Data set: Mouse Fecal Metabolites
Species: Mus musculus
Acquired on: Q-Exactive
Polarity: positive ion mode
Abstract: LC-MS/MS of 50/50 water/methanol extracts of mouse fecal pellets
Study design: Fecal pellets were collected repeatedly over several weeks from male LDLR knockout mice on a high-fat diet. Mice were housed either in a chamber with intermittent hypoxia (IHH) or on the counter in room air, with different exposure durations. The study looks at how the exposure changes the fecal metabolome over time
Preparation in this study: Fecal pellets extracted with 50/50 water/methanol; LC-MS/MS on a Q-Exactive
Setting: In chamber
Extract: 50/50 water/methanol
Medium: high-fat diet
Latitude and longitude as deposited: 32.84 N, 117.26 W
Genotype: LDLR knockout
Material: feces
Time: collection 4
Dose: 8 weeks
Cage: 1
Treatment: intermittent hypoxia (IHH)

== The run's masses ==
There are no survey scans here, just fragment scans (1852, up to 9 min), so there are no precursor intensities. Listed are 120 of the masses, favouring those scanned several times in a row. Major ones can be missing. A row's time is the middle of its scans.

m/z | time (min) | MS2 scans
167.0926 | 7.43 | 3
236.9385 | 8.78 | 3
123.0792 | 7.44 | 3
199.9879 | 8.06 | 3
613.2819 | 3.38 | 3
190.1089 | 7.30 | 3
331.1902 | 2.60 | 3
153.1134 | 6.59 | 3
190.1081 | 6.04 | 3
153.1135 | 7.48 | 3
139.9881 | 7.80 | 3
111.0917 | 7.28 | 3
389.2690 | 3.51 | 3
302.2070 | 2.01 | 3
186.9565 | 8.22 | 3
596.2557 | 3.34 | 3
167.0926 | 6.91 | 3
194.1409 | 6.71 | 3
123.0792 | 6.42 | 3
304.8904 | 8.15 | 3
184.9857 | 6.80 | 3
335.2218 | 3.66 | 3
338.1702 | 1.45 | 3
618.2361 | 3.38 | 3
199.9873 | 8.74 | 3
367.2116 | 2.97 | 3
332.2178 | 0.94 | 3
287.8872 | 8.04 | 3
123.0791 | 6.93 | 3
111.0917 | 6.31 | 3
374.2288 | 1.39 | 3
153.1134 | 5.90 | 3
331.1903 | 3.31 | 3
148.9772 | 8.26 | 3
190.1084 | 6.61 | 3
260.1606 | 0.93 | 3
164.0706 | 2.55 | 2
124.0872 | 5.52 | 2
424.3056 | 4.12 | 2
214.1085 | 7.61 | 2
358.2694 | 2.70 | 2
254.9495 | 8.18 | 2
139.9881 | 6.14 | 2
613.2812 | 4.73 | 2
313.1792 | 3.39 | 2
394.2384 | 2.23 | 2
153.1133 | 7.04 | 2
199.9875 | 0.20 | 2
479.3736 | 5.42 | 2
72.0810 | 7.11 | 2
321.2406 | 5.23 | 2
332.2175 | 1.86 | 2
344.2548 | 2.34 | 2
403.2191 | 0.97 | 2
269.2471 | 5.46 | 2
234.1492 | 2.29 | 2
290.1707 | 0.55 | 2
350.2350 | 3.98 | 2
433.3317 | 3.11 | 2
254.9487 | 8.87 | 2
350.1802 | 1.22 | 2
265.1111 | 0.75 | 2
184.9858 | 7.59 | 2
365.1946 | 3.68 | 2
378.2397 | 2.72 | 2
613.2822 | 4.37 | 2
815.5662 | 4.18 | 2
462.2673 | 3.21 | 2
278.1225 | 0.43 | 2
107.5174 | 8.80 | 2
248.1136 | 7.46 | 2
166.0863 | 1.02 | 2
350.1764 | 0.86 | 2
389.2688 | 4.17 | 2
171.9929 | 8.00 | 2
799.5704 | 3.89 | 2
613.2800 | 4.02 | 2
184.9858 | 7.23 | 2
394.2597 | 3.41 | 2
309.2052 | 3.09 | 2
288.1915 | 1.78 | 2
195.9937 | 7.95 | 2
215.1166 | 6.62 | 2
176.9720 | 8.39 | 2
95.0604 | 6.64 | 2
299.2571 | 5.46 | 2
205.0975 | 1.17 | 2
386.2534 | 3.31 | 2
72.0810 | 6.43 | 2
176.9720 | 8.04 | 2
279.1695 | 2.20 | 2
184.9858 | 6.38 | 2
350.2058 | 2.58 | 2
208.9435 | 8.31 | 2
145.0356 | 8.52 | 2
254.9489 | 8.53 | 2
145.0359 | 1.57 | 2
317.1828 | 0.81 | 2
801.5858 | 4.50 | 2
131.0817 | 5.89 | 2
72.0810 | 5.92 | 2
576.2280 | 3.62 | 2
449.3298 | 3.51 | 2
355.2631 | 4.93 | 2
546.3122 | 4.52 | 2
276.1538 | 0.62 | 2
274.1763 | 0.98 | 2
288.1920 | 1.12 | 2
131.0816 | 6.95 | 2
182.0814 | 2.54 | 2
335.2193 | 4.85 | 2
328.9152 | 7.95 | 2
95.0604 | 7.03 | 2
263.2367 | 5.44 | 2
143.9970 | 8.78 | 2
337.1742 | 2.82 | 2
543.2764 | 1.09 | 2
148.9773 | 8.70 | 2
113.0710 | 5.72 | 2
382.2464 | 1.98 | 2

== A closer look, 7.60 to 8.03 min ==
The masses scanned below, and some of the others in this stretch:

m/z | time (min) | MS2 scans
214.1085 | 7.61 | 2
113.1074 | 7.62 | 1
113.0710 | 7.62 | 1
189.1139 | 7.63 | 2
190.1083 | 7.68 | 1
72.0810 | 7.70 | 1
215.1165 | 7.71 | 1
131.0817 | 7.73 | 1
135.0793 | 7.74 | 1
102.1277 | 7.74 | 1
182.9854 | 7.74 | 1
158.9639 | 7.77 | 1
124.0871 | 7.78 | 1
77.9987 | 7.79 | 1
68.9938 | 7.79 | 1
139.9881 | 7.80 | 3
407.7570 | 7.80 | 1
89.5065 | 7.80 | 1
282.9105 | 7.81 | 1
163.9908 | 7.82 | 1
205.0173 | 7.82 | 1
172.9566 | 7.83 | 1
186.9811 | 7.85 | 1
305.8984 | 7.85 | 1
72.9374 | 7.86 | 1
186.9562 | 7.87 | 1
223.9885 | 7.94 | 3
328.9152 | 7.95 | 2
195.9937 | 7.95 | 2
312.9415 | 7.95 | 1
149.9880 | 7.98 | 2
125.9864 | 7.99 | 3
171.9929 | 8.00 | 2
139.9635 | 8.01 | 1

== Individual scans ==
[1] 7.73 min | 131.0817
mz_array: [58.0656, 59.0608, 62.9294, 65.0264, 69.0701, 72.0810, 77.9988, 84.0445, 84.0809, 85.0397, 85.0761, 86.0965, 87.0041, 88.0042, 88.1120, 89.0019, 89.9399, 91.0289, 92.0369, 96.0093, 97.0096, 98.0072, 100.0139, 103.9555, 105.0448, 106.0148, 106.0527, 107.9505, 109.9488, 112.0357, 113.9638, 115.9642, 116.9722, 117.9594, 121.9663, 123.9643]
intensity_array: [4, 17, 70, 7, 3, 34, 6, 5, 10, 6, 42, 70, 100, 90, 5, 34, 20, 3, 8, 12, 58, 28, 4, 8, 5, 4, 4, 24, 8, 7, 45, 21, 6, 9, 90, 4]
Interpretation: Ion formula C5H11N2O2+; adduct and structure open. A better scan would help confirm this. Some main peaks are unassigned, so the spectrum may be mixed.

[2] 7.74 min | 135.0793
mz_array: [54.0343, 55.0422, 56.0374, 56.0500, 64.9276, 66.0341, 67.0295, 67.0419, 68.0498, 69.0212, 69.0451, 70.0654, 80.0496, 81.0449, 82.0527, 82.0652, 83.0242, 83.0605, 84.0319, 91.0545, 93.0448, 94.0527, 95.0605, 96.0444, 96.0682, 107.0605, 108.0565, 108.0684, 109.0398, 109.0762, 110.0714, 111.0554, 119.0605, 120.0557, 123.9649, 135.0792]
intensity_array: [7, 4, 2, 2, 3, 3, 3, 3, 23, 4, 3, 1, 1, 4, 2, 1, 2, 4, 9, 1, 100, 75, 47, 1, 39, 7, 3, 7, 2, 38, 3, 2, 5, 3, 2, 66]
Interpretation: Low-mass fragments fit 107.0605 C6H7N2+, 95.0605 C5H7N2+, 93.0448 C5H5N2+, 68.0498 C4H6N+.

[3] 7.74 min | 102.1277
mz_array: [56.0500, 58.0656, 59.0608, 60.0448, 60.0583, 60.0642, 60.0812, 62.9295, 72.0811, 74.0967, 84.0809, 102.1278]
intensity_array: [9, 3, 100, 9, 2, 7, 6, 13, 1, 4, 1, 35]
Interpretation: Ion formula C6H16N+; adduct and structure open. Some main peaks are unassigned, so the spectrum may be mixed.

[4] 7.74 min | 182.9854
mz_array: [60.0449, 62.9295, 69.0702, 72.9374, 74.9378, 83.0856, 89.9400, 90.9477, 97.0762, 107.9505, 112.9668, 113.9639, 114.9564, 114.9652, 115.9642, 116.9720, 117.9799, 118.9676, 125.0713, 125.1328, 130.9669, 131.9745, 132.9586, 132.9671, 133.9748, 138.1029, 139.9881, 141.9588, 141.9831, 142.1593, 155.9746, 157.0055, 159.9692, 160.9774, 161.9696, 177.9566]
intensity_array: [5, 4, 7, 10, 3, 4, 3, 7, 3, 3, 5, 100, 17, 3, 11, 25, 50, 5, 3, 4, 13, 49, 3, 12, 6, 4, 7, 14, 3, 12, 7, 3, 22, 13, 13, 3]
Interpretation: Reads as inorganic or metal-containing ion. Confidence 0.80.

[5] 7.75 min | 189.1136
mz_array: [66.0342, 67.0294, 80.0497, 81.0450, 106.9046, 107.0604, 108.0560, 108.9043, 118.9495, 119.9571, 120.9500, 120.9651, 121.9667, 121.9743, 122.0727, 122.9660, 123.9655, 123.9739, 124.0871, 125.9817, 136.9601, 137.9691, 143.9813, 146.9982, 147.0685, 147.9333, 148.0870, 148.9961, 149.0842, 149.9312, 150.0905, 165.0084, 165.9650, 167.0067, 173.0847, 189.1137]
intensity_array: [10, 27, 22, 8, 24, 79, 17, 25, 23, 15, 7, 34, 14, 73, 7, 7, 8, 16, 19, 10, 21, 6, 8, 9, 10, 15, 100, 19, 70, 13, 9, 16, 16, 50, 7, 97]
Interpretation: Best ion formula, uncertain: C10H13N4+. Some main peaks are unassigned, so the spectrum may be mixed.

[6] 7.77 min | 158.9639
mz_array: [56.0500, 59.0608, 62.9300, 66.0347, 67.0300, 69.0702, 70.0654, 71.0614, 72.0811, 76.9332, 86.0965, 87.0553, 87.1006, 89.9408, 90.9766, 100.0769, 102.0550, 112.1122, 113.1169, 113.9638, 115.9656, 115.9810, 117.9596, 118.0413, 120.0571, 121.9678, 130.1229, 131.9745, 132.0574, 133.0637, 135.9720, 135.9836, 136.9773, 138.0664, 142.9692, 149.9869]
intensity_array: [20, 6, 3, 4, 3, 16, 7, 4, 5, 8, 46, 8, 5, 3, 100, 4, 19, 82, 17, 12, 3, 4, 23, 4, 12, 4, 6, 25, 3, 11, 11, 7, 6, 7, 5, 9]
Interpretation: Reads as salt cluster ion. Confidence 0.80.

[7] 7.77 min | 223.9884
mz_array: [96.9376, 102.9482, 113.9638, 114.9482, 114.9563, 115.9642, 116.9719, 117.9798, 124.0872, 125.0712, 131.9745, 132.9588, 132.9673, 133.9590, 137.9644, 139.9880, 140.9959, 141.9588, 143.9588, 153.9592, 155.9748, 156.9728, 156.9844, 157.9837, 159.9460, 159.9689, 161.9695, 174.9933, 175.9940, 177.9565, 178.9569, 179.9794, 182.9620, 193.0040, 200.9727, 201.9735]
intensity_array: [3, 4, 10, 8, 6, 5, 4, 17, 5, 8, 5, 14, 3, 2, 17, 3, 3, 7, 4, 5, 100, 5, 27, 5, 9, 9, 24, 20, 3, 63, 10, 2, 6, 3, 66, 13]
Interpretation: Reads as inorganic or metal-containing ion. Confidence 0.80.

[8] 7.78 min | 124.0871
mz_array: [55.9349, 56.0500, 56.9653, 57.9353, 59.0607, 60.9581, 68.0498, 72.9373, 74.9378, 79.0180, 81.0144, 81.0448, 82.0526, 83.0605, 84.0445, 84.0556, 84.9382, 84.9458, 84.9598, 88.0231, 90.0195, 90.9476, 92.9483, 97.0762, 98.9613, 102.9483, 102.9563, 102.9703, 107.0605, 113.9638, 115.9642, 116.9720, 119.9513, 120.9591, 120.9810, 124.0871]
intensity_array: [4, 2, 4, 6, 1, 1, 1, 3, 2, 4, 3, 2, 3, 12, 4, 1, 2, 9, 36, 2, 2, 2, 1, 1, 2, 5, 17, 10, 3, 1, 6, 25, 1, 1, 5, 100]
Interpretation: Best ion formula, uncertain: C6H10N3+.

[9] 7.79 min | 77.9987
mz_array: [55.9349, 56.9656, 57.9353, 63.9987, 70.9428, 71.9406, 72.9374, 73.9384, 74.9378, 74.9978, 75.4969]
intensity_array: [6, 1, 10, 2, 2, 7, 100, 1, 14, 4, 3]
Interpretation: Reads as inorganic or metal-containing ion. Confidence 0.80.

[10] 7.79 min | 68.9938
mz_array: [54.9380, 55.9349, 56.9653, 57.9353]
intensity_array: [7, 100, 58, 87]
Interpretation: Reads as inorganic or metal-containing ion. Confidence 0.80.

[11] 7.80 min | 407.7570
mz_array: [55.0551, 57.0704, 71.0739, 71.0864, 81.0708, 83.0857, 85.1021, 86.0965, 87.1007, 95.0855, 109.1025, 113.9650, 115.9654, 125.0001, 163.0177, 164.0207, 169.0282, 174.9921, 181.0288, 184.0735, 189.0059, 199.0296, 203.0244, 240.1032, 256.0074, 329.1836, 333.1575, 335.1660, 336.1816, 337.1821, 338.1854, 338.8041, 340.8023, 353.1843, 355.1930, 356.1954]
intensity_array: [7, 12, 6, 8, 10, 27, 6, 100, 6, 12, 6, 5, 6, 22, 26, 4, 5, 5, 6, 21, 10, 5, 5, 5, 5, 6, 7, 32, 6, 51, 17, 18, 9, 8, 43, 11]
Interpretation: Low-mass fragments fit 95.0855 C7H11+, 86.0965 C5H12N+, 85.1021 C6H13+, 83.0857 C6H11+, 81.0708 C6H9+, 71.0864 C5H11+, 57.0704 C4H9+, 55.0551 C4H7+.

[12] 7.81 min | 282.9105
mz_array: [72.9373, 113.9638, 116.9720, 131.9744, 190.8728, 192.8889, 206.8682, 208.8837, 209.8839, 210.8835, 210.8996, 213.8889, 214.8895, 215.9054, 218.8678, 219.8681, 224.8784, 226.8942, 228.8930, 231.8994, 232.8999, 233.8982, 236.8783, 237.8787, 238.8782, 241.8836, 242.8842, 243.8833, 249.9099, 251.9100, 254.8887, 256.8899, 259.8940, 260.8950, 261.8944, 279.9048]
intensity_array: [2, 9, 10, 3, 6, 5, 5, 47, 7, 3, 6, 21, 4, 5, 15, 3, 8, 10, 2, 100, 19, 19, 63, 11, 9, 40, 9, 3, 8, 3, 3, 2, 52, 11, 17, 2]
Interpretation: Reads as inorganic or metal-containing ion. Confidence 0.80.

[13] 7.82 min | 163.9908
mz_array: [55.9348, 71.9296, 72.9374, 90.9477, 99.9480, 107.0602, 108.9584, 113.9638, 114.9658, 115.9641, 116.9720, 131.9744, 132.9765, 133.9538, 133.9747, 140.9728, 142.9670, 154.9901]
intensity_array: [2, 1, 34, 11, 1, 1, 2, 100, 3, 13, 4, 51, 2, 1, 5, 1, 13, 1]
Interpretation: Reads as inorganic or metal-containing ion. Confidence 0.80.

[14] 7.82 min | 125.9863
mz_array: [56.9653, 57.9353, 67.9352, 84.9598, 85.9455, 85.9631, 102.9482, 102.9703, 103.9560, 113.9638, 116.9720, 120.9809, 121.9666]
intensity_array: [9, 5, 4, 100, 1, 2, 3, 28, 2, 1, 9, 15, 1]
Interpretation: Reads as inorganic or metal-containing ion. Confidence 0.80.

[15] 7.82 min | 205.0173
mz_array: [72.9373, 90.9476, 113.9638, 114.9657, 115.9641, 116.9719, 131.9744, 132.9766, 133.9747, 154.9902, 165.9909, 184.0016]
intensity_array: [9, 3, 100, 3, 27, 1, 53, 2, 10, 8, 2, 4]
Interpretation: Reads as inorganic or metal-containing ion. Confidence 0.80.

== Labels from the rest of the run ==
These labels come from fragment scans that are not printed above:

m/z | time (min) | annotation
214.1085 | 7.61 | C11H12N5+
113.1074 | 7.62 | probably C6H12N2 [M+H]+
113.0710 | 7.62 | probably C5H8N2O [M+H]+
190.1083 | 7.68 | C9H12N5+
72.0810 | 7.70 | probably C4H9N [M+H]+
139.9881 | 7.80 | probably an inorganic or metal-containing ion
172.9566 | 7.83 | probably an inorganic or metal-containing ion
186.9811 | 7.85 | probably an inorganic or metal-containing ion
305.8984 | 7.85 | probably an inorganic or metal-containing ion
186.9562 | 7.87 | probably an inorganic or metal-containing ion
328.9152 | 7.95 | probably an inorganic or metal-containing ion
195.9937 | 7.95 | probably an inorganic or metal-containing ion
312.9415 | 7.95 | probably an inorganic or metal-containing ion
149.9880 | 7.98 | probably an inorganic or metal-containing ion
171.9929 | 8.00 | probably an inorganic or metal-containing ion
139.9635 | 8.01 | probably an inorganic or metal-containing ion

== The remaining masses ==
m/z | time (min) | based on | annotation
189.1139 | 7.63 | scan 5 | tentatively C10H13N4+ (the spectrum may be mixed)
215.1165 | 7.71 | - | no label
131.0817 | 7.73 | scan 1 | probably C5H11N2O2+ (the spectrum may be mixed)
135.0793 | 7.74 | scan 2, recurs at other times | no label (perhaps background, or a peak's tail)
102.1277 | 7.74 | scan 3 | probably C6H16N+ (the spectrum may be mixed)
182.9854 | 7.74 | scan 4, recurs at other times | probably an inorganic or metal-containing ion (perhaps background, or a peak's tail)
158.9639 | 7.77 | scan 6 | probably a salt cluster ion
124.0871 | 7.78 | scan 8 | tentatively C6H10N3+
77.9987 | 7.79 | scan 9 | probably an inorganic or metal-containing ion
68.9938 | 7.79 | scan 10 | probably an inorganic or metal-containing ion
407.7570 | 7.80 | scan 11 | no label
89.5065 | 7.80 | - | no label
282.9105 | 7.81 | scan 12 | probably an inorganic or metal-containing ion
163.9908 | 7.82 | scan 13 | probably an inorganic or metal-containing ion
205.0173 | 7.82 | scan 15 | probably an inorganic or metal-containing ion
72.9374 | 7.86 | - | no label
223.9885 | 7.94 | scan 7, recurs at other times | probably an inorganic or metal-containing ion (perhaps background, or a peak's tail)
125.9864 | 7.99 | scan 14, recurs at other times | probably an inorganic or metal-containing ion (perhaps background, or a peak's tail)